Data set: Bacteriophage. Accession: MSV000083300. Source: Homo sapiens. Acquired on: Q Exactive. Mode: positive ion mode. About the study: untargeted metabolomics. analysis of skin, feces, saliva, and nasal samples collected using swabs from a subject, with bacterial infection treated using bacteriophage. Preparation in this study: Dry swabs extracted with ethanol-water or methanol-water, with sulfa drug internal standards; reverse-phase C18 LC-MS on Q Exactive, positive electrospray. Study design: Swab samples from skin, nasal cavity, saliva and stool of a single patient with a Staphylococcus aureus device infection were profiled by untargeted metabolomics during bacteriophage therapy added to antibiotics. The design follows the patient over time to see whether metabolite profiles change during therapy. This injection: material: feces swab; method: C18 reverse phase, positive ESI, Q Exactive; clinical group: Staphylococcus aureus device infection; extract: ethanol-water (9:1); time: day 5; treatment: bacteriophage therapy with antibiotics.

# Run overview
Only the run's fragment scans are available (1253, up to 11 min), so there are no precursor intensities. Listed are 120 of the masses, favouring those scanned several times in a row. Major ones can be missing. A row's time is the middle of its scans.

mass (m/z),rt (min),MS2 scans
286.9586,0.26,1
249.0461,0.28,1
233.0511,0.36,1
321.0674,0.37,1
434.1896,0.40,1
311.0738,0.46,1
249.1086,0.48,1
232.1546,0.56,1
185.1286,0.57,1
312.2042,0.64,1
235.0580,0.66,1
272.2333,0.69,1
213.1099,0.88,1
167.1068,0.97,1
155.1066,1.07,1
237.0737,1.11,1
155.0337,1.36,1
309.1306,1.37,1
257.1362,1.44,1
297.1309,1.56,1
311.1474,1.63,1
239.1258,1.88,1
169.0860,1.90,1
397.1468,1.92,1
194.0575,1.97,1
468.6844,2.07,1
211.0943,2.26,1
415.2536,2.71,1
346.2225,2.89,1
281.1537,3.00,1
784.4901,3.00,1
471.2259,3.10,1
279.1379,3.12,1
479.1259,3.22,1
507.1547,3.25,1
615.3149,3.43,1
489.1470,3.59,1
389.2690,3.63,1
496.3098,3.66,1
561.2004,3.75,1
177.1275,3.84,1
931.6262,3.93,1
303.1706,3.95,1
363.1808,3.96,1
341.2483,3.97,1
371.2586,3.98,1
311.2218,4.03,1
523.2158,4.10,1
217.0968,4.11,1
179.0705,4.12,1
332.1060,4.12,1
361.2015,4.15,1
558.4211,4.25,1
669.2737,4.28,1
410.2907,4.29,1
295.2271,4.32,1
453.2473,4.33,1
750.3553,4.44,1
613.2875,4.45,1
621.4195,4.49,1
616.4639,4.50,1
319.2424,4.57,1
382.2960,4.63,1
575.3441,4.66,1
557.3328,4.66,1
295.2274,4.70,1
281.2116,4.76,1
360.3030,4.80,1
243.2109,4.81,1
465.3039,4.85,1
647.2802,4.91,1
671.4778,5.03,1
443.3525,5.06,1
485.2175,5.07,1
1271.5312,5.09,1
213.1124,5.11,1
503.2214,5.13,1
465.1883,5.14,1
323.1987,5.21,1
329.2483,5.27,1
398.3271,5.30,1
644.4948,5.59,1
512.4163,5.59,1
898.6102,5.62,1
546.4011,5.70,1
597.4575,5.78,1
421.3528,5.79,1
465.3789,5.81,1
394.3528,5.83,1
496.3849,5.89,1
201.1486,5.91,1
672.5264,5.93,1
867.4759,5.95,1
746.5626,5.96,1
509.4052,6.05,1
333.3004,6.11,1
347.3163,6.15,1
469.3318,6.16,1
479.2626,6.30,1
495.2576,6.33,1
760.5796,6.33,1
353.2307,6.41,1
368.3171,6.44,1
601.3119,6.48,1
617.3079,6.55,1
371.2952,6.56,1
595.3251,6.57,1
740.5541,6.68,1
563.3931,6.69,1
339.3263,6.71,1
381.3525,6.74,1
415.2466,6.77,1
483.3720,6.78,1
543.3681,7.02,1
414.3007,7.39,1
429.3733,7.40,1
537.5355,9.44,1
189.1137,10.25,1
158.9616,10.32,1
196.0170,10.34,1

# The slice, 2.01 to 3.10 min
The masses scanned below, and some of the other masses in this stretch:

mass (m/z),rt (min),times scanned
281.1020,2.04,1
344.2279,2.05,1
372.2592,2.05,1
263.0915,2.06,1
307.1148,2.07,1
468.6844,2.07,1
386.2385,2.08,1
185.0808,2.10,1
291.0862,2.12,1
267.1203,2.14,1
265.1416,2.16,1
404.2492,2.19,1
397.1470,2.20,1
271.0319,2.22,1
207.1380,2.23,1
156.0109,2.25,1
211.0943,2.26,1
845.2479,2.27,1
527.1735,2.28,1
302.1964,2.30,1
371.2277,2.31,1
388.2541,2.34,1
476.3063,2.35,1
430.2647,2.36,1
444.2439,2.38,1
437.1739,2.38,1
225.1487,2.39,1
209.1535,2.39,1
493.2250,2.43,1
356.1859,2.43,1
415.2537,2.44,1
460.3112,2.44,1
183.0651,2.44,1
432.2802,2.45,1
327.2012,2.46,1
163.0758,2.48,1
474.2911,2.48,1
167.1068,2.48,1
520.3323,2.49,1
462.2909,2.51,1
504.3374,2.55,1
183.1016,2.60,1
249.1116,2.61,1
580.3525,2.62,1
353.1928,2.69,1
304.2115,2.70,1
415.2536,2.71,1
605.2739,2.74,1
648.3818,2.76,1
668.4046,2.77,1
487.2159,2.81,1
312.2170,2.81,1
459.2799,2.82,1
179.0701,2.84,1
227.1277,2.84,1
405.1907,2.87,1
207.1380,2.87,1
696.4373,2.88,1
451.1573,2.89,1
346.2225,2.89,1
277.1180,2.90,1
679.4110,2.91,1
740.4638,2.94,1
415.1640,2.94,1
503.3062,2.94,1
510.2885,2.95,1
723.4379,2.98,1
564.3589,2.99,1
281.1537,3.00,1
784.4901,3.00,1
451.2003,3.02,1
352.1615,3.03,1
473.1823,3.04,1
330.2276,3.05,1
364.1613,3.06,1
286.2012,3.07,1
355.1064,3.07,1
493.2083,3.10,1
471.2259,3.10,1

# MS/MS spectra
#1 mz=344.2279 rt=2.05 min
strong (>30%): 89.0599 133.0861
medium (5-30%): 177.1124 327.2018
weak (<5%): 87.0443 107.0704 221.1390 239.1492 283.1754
heptaethylene glycol, OCCOCCOCCOCCOCCOCCOCCO; C14H30O8, [M+NH4]+. No standard was run. Estimated probability 0.96.
Peak assignments: 89.0599: C4H9O2+ | 133.0861: C6H13O3+ | 177.1124: C8H17O4+ | 327.2018: C14H31O8+ loss of NH3
Possible structures for C14H30O8 [M+NH4]+ (probability): 96% heptaethylene glycol, OCCOCCOCCOCCOCCOCCOCCO | 4% other

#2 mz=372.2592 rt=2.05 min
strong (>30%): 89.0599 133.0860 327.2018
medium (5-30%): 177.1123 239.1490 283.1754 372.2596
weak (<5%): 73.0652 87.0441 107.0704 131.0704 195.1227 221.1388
Likely formula C16H34O8 ([M+NH4]+, ion C16H38NO8+). Estimated probability 0.96.
Peak assignments: 89.0599: C4H9O2+ | 133.0860: C6H13O3+ | 177.1123: C8H17O4+ | 239.1490: C10H23O6+ loss of C6H15NO2 | 283.1754: C12H27O7+ loss of C4H11NO | 327.2018: C14H31O8+ loss of C2H7N | 372.2596: precursor
Possible structures for C16H34O8 [M+NH4]+ (probability): 20% CCOCCOCCOCCOCCOCCOCCOCCO | 80% other

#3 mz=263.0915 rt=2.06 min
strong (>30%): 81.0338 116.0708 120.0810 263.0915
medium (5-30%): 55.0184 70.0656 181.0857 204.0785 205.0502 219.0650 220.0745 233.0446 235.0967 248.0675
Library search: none. No confident formula. Neutral losses: CO to 235.0967. Fragments with one fitting formula: 120.0810 C8H10N+, 116.0708 C5H10NO2+, 81.0338 C5H5O+, 70.0656 C4H8N+, 55.0184 C3H3O+. Often a marker: 120.0810 (phenylalanine immonium); isomers are possible.

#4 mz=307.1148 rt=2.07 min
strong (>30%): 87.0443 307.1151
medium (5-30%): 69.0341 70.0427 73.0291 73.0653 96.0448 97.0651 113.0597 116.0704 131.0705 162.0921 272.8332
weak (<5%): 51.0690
Likely formula C14H20O6 ([M+Na]+, ion C14H20NaO6+). Estimated probability 0.90.
Peak assignments: 69.0341: C4H5O+ | 73.0291: C3H5O2+ | 73.0653: C4H9O+ | 87.0443: C4H7O2+ | 97.0651: C6H9O+ | 113.0597: C6H9O2+ loss of C8H11NaO4 | 131.0705: C6H11O3+ loss of C8H9NaO3 | 307.1151: precursor

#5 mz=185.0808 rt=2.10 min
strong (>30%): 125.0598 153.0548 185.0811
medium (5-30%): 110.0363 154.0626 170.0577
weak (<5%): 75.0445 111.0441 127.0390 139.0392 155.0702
[M+H]+, C9H12O4, COc1cc(O)cc(OC)c1OC, 3,4,5-Trimethoxyphenol [level 2].
Peak assignments: 75.0445: C3H7O2+ loss of C6H6O2 | 111.0441: C6H7O2+ loss of C3H6O2 | 125.0598: C7H9O2+ loss of C2H4O2 | 127.0390: C6H7O3+ loss of C3H6O | 139.0392: C7H7O3+ loss of C2H6O | 153.0548: C8H9O3+ loss of CH4O | 154.0626: C8H10O3+• | 155.0702: C8H11O3+ loss of CH2O | 185.0811: precursor

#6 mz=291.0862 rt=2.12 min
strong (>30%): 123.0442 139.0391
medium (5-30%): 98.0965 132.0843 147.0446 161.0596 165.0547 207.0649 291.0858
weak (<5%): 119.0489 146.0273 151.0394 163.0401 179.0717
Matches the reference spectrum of epicatechin. Formula C15H14O6, ion [M+H]+, structure Oc1cc(O)c2c(c1)OC(c1ccc(O)c(O)c1)C(O)C2. Could also be 3`,4,4`,5,7-Pentahydroxyflavan (Oc1cc(O)c2c(c1)OC(c1ccc(O)c(O)c1)CC2O).
Peak assignments: 119.0489: C8H7O+ loss of C7H8O5 | 123.0442: C7H7O2+ loss of C8H8O4 | 139.0391: C7H7O3+ loss of C8H8O3 | 147.0446: C9H7O2+ loss of C6H8O4 | 151.0394: C8H7O3+ loss of C7H8O3 | 161.0596: C10H9O2+ loss of C5H6O4 | 163.0401: C9H7O3+ loss of C6H8O3 | 165.0547: C9H9O3+ loss of C6H6O3 | 207.0649: C11H11O4+ loss of C4H4O2 | 291.0858: precursor

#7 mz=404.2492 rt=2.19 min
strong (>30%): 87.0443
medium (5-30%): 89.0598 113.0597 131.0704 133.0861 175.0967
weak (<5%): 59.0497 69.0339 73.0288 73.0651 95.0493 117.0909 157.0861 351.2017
The ion is C16H38NO10+. This ion alone may not settle the call. Estimated probability 0.91.
Peak assignments: 73.0288: C3H5O2+ | 87.0443: C4H7O2+ | 89.0598: C4H9O2+ | 113.0597: C6H9O2+ | 131.0704: C6H11O3+ | 133.0861: C6H13O3+ | 175.0967: C8H15O4+ | 351.2017: C16H31O8+ loss of 2 H2O + NH3

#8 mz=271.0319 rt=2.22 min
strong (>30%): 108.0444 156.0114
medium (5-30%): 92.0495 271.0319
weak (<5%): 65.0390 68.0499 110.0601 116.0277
[M+H]+, C9H10N4O2S2, O=S(=O)(Nc1nnc(C)s1)c1ccc(N)cc1, sulfamethizole [level 2].
Peak assignments: 92.0495: C6H6N+ loss of C3H5N3O2S2 | 108.0444: C6H6NO+ loss of C3H5N3OS2 | 110.0601: C6H8NO+ loss of C3H3N3OS2 | 116.0277: C3H6N3S+ loss of C6H5NO2S | 156.0114: C6H6NO2S+ loss of C3H5N3S | 271.0319: precursor

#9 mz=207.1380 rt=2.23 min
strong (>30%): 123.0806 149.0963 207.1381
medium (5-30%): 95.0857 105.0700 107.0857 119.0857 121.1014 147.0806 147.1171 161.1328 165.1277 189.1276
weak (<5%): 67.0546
The ion is C13H19O2+. Estimated probability 1.00.
Peak assignments: 67.0546: C5H7+ loss of C8H12O2 | 95.0857: C7H11+ loss of C6H8O2 | 105.0700: C8H9+ loss of C5H10O2 | 107.0857: C8H11+ loss of C5H8O2 | 119.0857: C9H11+ loss of C4H8O2 | 121.1014: C9H13+ loss of C4H6O2 | 123.0806: C8H11O+ loss of C5H8O | 147.0806: C10H11O+ loss of C3H8O | 147.1171: C11H15+ loss of C2H4O2 | 149.0963: C10H13O+ loss of C3H6O | 161.1328: C12H17+ loss of CH2O2 | 165.1277: C11H17O+ loss of C2H2O | 189.1276: C13H17O+ loss of H2O | 207.1381: precursor
Possible structures for C13H18O2 [M+H]+ (probability): 8% 4-Oxo-b-ionone, CC(=O)C=CC1=C(C)C(=O)CCC1(C)C | 5% 3,5,5-trimethyl-4-[(E)-3-oxobut-1-enyl]cyclohex-2-en-1-one, CC(=O)C=CC1C(C)=CC(=O)CC1(C)C | 87% other

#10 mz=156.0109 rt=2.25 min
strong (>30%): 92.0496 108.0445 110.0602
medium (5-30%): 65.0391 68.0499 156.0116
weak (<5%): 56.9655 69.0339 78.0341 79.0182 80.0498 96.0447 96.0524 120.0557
Sulfanilic acid, Nc1ccc(S(=O)(=O)O)cc1; C6H7NO3S, [M+H-H2O]+. No standard was run. Estimated probability 0.99. Likely class: Benzene and substituted derivatives.
Peak assignments: 65.0391: C5H5+ loss of CHNO2S | 68.0499: C4H6N+ loss of C2O2S | 92.0496: C6H6N+ loss of O2S | 108.0445: C6H6NO+ loss of OS | 156.0116: precursor
Possible structures for C6H7NO3S [M+H-H2O]+ (probability): 99% Sulfanilic acid, Nc1ccc(S(=O)(=O)O)cc1 | 1% other

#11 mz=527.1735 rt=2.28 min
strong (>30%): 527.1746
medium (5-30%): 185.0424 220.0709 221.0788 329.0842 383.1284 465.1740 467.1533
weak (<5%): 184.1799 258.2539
Likely formula C22H32O13 ([M+Na]+, ion C22H32NaO13+). Estimated probability 0.96.
Peak assignments: 185.0424: C6H10NaO5+ | 220.0709: C10H13NaO4+• | 221.0788: C10H14NaO4+ | 329.0842: C12H18NaO9+ loss of C10H14O4 | 465.1740: C21H30NaO10+ loss of CH2O3 | 467.1533: C20H28NaO11+ loss of C2H4O2 | 527.1746: precursor
Possible structures for C22H32O13 [M+Na]+ (probability): 10% COc1cc(CCO)cc(OC)c1OC1OC(COC(=O)CC(C)(O)CC(=O)O)C(O)C(O)C1O (in silico) | 4% COc1cc(CC(O)CO)ccc1OC1OC(COC(=O)CC(C)(O)CC(=O)O)C(O)C(O)C1O (in silico) | 86% other

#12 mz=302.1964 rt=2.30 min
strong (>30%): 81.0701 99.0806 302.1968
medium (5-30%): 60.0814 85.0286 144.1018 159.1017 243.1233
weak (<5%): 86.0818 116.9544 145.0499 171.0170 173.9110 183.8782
Likely formula C15H27NO5 ([M+H]+, ion C15H28NO5+). Estimated probability 0.94.
Peak assignments: 60.0814: C3H10N+ | 81.0701: C6H9+ | 85.0286: C4H5O2+ | 99.0806: C6H11O+ | 144.1018: C7H14NO2+ loss of C8H14O3 | 145.0499: C6H9O4+ loss of C9H19NO | 159.1017: C8H15O3+ loss of C7H13NO2 | 243.1233: C12H19O5+ loss of C3H9N | 302.1968: precursor
Possible structures for C15H27NO5 [M+H]+ (probability): 12% CC1CCCC(CC(=O)OC(CC(=O)[O-])C[N+](C)(C)C)O1 (in silico) | 3% CCC1CCC(CC(=O)OC(CC(=O)[O-])C[N+](C)(C)C)O1 (in silico) | 85% other

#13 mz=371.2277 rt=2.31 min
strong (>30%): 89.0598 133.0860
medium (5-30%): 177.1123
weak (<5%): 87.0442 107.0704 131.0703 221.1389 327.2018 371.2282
The ion is C16H35O9+. Estimated probability 0.99.
Peak assignments: 89.0598: C4H9O2+ | 133.0860: C6H13O3+ | 177.1123: C8H17O4+ loss of C8H18O5 | 371.2282: precursor

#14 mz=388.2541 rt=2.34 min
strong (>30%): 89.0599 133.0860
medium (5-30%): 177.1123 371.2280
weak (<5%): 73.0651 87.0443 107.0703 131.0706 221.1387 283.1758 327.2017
Octaethylene glycol, OCCOCCOCCOCCOCCOCCOCCOCCO; C16H34O9, [M+NH4]+. No standard was run. Estimated probability 0.91.
Peak assignments: 87.0443: C4H7O2+ | 89.0599: C4H9O2+ | 133.0860: C6H13O3+ | 177.1123: C8H17O4+ | 371.2280: C16H35O9+ loss of NH3
Possible structures for C16H34O9 [M+NH4]+ (probability): 91% Octaethylene glycol, OCCOCCOCCOCCOCCOCCOCCOCCO | 9% other

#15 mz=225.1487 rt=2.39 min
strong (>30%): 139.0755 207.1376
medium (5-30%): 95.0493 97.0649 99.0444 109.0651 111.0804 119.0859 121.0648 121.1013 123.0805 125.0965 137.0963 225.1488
The ion is C13H21O3+. Estimated probability 1.00.
Peak assignments: 95.0493: C6H7O+ loss of C7H14O2 | 97.0649: C6H9O+ loss of C7H12O2 | 99.0444: C5H7O2+ loss of C8H14O | 109.0651: C7H9O+ loss of C6H12O2 | 111.0804: C7H11O+ loss of C6H10O2 | 119.0859: C9H11+ loss of C4H10O3 | 121.0648: C8H9O+ loss of C5H12O2 | 121.1013: C9H13+ loss of C4H8O3 | 123.0805: C8H11O+ loss of C5H10O2 | 125.0965: C8H13O+ loss of C5H8O2 | 137.0963: C9H13O+ loss of C4H8O2 | 139.0755: C8H11O2+ loss of C5H10O | 207.1376: C13H19O2+ loss of H2O | 225.1488: precursor

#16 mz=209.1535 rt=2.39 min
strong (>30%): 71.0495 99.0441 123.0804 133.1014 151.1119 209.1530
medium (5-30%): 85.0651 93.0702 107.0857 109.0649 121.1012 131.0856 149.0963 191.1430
The ion is C13H21O2+. Estimated probability 1.00.
Peak assignments: 71.0495: C4H7O+ loss of C9H14O | 85.0651: C5H9O+ loss of C8H12O | 93.0702: C7H9+ loss of C6H12O2 | 99.0441: C5H7O2+ loss of C8H14 | 107.0857: C8H11+ loss of C5H10O2 | 109.0649: C7H9O+ loss of C6H12O | 121.1012: C9H13+ loss of C4H8O2 | 123.0804: C8H11O+ loss of C5H10O | 131.0856: C10H11+ | 133.1014: C10H13+ loss of C3H8O2 | 149.0963: C10H13O+ loss of C3H8O | 151.1119: C10H15O+ loss of C3H6O | 191.1430: C13H19O+ loss of H2O | 209.1530: precursor

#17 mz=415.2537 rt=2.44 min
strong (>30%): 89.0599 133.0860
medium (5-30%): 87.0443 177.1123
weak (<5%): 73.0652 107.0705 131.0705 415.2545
Nonaethylene glycol, OCCOCCOCCOCCOCCOCCOCCOCCOCCO; C18H38O10, [M+H]+. No standard was run. Estimated probability 0.92.
Peak assignments: 87.0443: C4H7O2+ | 89.0599: C4H9O2+ | 133.0860: C6H13O3+ | 177.1123: C8H17O4+ | 415.2545: precursor
Possible structures for C18H38O10 [M+H]+ (probability): 92% Nonaethylene glycol, OCCOCCOCCOCCOCCOCCOCCOCCOCCO | 8% other

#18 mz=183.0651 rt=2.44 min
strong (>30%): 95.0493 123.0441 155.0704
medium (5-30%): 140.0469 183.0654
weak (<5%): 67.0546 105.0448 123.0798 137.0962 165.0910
Putatively Syringaldehyde (C9H10O4, [M+H]+): COc1cc(C=O)cc(OC)c1O.
Peak assignments: 67.0546: C5H7+ loss of C4H4O4 | 95.0493: C6H7O+ loss of C3H4O3 | 123.0441: C7H7O2+ loss of C2H4O2 | 140.0469: C7H8O3+• | 155.0704: C8H11O3+ loss of CO | 183.0654: precursor

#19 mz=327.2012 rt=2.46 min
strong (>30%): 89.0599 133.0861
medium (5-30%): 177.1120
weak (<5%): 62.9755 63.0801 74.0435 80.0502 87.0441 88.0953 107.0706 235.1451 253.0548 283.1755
heptaethylene glycol, OCCOCCOCCOCCOCCOCCOCCO; C14H30O8, [M+H]+. No standard was run. Estimated probability 0.98.
Peak assignments: 89.0599: C4H9O2+ | 133.0861: C6H13O3+ loss of C8H18O5 | 177.1120: C8H17O4+ loss of C6H14O4
Possible structures for C14H30O8 [M+H]+ (probability): 98% heptaethylene glycol, OCCOCCOCCOCCOCCOCCOCCO | 2% other

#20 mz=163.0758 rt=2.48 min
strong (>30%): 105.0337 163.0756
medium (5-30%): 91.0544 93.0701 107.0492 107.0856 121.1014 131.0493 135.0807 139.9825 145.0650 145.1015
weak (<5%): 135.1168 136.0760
The ion is C10H11O2+. Possibly formed in the source. Estimated probability 1.00.
Peak assignments: 91.0544: C7H7+ loss of C3H4O2 | 93.0701: C7H9+ loss of C3H2O2 | 105.0337: C7H5O+ loss of C3H6O | 107.0492: C7H7O+ loss of C3H4O | 107.0856: C8H11+ loss of C2O2 | 131.0493: C9H7O+ loss of CH4O | 135.0807: C9H11O+ loss of CO | 145.0650: C10H9O+ loss of H2O | 163.0756: precursor

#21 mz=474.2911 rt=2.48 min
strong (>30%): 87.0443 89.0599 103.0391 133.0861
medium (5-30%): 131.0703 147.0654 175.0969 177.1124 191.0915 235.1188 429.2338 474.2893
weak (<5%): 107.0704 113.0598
Likely formula C20H40O11 ([M+NH4]+, ion C20H44NO11+). Estimated probability 0.98.
Peak assignments: 87.0443: C4H7O2+ | 89.0599: C4H9O2+ | 103.0391: C4H7O3+ | 107.0704: C4H11O3+ | 113.0598: C6H9O2+ | 131.0703: C6H11O3+ | 133.0861: C6H13O3+ | 147.0654: C6H11O4+ | 175.0969: C8H15O4+ | 177.1124: C8H17O4+ | 191.0915: C8H15O5+ | 235.1188: C10H19O6+ | 429.2338: C18H37O11+ loss of C2H7N | 474.2893: precursor
Possible structures for C20H40O11 [M+NH4]+ (probability): 19% CCOC(=O)COCCOCCOCCOCCOCCOCCOCCOCCO (in silico) | 81% other

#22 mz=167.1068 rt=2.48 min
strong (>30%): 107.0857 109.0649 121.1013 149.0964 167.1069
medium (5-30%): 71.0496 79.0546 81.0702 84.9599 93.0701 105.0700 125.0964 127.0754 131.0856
The ion is C10H15O2+. Estimated probability 1.00.
Peak assignments: 71.0496: C4H7O+ loss of C6H8O | 79.0546: C6H7+ loss of C4H8O2 | 81.0702: C6H9+ loss of C4H6O2 | 93.0701: C7H9+ loss of C3H6O2 | 105.0700: C8H9+ loss of C2H6O2 | 107.0857: C8H11+ loss of C2H4O2 | 109.0649: C7H9O+ loss of C3H6O | 121.1013: C9H13+ loss of CH2O2 | 125.0964: C8H13O+ loss of C2H2O | 127.0754: C7H11O2+ loss of C3H4 | 131.0856: C10H11+ loss of 2 H2O | 149.0964: C10H13O+ loss of H2O | 167.1069: precursor

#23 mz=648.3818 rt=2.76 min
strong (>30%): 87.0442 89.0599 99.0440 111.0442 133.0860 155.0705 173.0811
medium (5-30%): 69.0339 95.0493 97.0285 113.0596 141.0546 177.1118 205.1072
Likely formula C28H54O15 ([M+NH4]+, ion C28H58NO15+). This scan alone may not settle the call. Estimated probability 0.89.
Peak assignments: 69.0339: C4H5O+ | 87.0442: C4H7O2+ | 89.0599: C4H9O2+ | 95.0493: C6H7O+ | 97.0285: C5H5O2+ | 99.0440: C5H7O2+ | 111.0442: C6H7O2+ | 113.0596: C6H9O2+ | 133.0860: C6H13O3+ | 141.0546: C7H9O3+ | 155.0705: C8H11O3+ | 173.0811: C8H13O4+ | 177.1118: C8H17O4+ | 205.1072: C9H17O5+
Possible structures for C28H54O15 [M+NH4]+ (probability): 11% OCCOCCOCCOCCOCCOCCOC1COC2C(OCCOCCOCCOCCOCCO)COC12 (in silico) | 89% other

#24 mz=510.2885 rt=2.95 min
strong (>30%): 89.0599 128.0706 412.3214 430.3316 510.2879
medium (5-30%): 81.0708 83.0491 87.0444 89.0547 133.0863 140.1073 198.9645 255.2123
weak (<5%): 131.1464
Tentative composition C27H44NO6S+. Estimated probability 0.63.
Peak assignments: 81.0708: C6H9+ | 83.0491: C5H7O+ | 87.0444: C4H7O2+ | 128.0706: C6H10NO2+ | 140.1073: C8H14NO+ | 412.3214: C27H42NO2+ loss of H2O4S | 430.3316: C27H44NO3+ loss of SO3 | 510.2879: precursor

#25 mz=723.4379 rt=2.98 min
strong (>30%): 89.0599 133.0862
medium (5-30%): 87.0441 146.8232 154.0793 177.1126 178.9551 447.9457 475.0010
HO-PEG16-OH, OCCOCCOCCOCCOCCOCCOCCOCCOCCOCCOCCOCCOCCOCCOCCOCCO; C32H66O17, [M+H]+. No standard was run. Estimated probability 0.93. Likely class: Organooxygen compounds.
Peak assignments: 87.0441: C4H7O2+ | 89.0599: C4H9O2+ | 133.0862: C6H13O3+ | 177.1126: C8H17O4+
Possible structures for C32H66O17 [M+H]+ (probability): 93% HO-PEG16-OH, OCCOCCOCCOCCOCCOCCOCCOCCOCCOCCOCCOCCOCCOCCOCCOCCO | 7% other

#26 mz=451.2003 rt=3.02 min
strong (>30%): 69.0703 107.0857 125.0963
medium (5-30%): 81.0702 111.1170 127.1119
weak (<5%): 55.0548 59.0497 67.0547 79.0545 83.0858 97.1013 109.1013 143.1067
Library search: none. Ranked ion formulas (unconfirmed): C20H35O9S+ 0.34. Fragments with one fitting formula: 127.1119 C8H15O+, 125.0963 C8H13O+, 111.1170 C8H15+, 107.0857 C8H11+, 81.0702 C6H9+, 69.0703 C5H9+.

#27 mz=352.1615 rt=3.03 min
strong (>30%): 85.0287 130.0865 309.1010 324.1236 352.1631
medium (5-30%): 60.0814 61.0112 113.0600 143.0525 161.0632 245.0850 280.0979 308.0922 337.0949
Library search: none. No confident formula. Fragments with one fitting formula: 130.0865 C6H12NO2+, 113.0600 C6H9O2+, 85.0287 C4H5O2+, 60.0814 C3H10N+. Often a marker: 85.0287 (the acylcarnitine marker); isomers are possible.

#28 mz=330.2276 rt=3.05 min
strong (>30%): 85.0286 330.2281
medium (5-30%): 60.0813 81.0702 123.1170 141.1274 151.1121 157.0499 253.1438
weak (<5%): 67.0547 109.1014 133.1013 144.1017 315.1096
[M+H]+ of CAR 10:1;O, C17H31NO5 (rule-based lipid annotation).
Peak assignments: 60.0813: C3H10N+ | 81.0702: C6H9+ | 85.0286: C4H5O2+ | 109.1014: C8H13+ | 123.1170: C9H15+ | 141.1274: C9H17O+ loss of C8H15NO4 | 151.1121: C10H15O+ loss of C7H17NO4 | 157.0499: C7H9O4+ loss of C10H23NO | 253.1438: C14H21O4+ | 330.2281: precursor

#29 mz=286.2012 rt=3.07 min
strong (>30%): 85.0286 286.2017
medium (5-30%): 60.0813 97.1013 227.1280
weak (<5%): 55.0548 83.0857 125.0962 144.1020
The ion is C15H28NO4+. Estimated probability 1.00.
Peak assignments: 60.0813: C3H10N+ | 85.0286: C4H5O2+ | 97.1013: C7H13+ loss of C8H15NO4 | 227.1280: C12H19O4+ loss of C3H9N | 286.2017: precursor

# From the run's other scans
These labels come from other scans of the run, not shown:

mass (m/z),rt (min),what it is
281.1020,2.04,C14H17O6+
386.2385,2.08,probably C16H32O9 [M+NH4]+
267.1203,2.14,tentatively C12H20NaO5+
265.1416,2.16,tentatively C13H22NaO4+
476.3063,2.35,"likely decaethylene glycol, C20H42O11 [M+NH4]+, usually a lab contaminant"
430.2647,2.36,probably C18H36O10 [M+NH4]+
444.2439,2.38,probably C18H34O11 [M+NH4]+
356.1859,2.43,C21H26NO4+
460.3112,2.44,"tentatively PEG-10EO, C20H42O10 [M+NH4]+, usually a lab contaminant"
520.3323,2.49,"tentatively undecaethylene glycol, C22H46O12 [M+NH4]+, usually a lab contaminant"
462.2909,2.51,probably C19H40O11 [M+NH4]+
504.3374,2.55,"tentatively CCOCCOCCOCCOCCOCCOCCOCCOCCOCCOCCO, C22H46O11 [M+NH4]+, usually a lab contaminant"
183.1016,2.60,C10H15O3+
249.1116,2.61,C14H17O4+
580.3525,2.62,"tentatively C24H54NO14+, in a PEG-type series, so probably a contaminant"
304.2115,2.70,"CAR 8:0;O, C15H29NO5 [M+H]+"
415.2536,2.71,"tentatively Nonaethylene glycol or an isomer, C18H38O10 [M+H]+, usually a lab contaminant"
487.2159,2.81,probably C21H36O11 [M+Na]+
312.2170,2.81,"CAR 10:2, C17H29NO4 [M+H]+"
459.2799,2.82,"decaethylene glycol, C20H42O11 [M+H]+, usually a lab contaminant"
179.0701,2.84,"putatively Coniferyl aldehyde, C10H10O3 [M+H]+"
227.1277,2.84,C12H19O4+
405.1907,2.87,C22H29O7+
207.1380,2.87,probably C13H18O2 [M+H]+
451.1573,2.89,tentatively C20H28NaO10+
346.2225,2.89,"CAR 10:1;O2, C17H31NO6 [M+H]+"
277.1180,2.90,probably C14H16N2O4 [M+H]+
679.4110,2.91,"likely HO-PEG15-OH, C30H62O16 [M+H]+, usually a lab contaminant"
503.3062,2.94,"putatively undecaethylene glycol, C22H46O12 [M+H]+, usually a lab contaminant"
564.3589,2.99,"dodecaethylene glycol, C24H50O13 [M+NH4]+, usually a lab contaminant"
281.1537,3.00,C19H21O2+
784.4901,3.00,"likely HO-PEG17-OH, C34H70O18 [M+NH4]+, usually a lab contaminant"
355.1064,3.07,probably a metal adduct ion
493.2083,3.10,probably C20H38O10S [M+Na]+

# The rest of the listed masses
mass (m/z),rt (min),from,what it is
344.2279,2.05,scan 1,"heptaethylene glycol, C14H30O8 [M+NH4]+, usually a lab contaminant"
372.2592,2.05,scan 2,"probably C16H34O8 [M+NH4]+, in a PEG-type series, so probably a contaminant"
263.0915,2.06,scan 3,no label
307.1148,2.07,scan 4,probably C14H20O6 [M+Na]+
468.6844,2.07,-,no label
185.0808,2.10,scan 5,"putatively 3,4,5-Trimethoxyphenol, C9H12O4 [M+H]+"
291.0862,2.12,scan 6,"putatively epicatechin or an isomer, C15H14O6 [M+H]+"
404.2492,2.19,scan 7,"probably C16H38NO10+, in a PEG-type series, so probably a contaminant"
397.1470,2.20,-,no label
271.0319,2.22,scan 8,"putatively sulfamethizole, C9H10N4O2S2 [M+H]+, often an added standard"
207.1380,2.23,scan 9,C13H19O2+
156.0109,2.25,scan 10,"Sulfanilic acid, C6H7NO3S [M+H-H2O]+, usually a lab contaminant"
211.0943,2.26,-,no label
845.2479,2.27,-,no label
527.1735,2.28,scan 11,probably C22H32O13 [M+Na]+
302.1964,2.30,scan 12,probably C15H27NO5 [M+H]+
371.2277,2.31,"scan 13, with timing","probably [M+H]+ of the molecule that gives 388.2541 (Octaethylene glycol), usually a lab contaminant"
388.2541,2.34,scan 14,"Octaethylene glycol, C16H34O9 [M+NH4]+, usually a lab contaminant"
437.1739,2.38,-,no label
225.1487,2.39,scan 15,C13H21O3+
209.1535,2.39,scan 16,C13H21O2+
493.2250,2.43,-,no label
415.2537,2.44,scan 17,"Nonaethylene glycol, C18H38O10 [M+H]+, usually a lab contaminant"
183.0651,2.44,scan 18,"putatively Syringaldehyde, C9H10O4 [M+H]+"
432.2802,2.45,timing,"probably [M+NH4]+ of the molecule that gives 415.2537 (Nonaethylene glycol), usually a lab contaminant"
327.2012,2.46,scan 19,"heptaethylene glycol, C14H30O8 [M+H]+, usually a lab contaminant"
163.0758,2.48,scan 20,C10H11O2+
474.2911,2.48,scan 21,probably C20H40O11 [M+NH4]+
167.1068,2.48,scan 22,C10H15O2+
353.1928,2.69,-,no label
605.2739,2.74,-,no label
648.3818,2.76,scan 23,probably C28H54O15 [M+NH4]+
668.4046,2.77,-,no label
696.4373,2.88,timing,"probably [M+NH4]+ of the molecule that gives 679.4110 (likely HO-PEG15-OH), usually a lab contaminant"
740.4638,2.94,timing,"probably [M+NH4]+ of the molecule that gives 723.4379 (HO-PEG16-OH), usually a lab contaminant"
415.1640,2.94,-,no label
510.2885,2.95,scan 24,tentatively C27H44NO6S+
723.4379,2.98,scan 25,"HO-PEG16-OH, C32H66O17 [M+H]+, usually a lab contaminant"
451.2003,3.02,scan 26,no label
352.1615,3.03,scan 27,no label
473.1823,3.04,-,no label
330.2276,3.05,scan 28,"CAR 10:1;O, C17H31NO5 [M+H]+"
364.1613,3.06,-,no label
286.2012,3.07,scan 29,C15H28NO4+
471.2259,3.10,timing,probably [M+H]+ of the molecule that gives 493.2083 (C20H38O10S)

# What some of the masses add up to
- At 2.34 min, 2 masses probably come from one molecule, Octaethylene glycol (C16H34O9), usually a lab contaminant: 388.2541 [M+NH4]+ and 371.2277 [M+H]+.
- At 2.44 min, 2 masses probably come from one molecule, Nonaethylene glycol (C18H38O10), usually a lab contaminant: 415.2537 [M+H]+ and 432.2802 [M+NH4]+.
- At 2.91 min, 2 masses probably come from one molecule, likely HO-PEG15-OH (C30H62O16), usually a lab contaminant: 679.4110 [M+H]+ and 696.4373 [M+NH4]+.
- At 2.98 min, 2 masses probably come from one molecule, HO-PEG16-OH (C32H66O17), usually a lab contaminant: 723.4379 [M+H]+ and 740.4638 [M+NH4]+.
- At 3.10 min, 2 masses probably come from one molecule, C20H38O10S: 493.2083 [M+Na]+ and 471.2259 [M+H]+.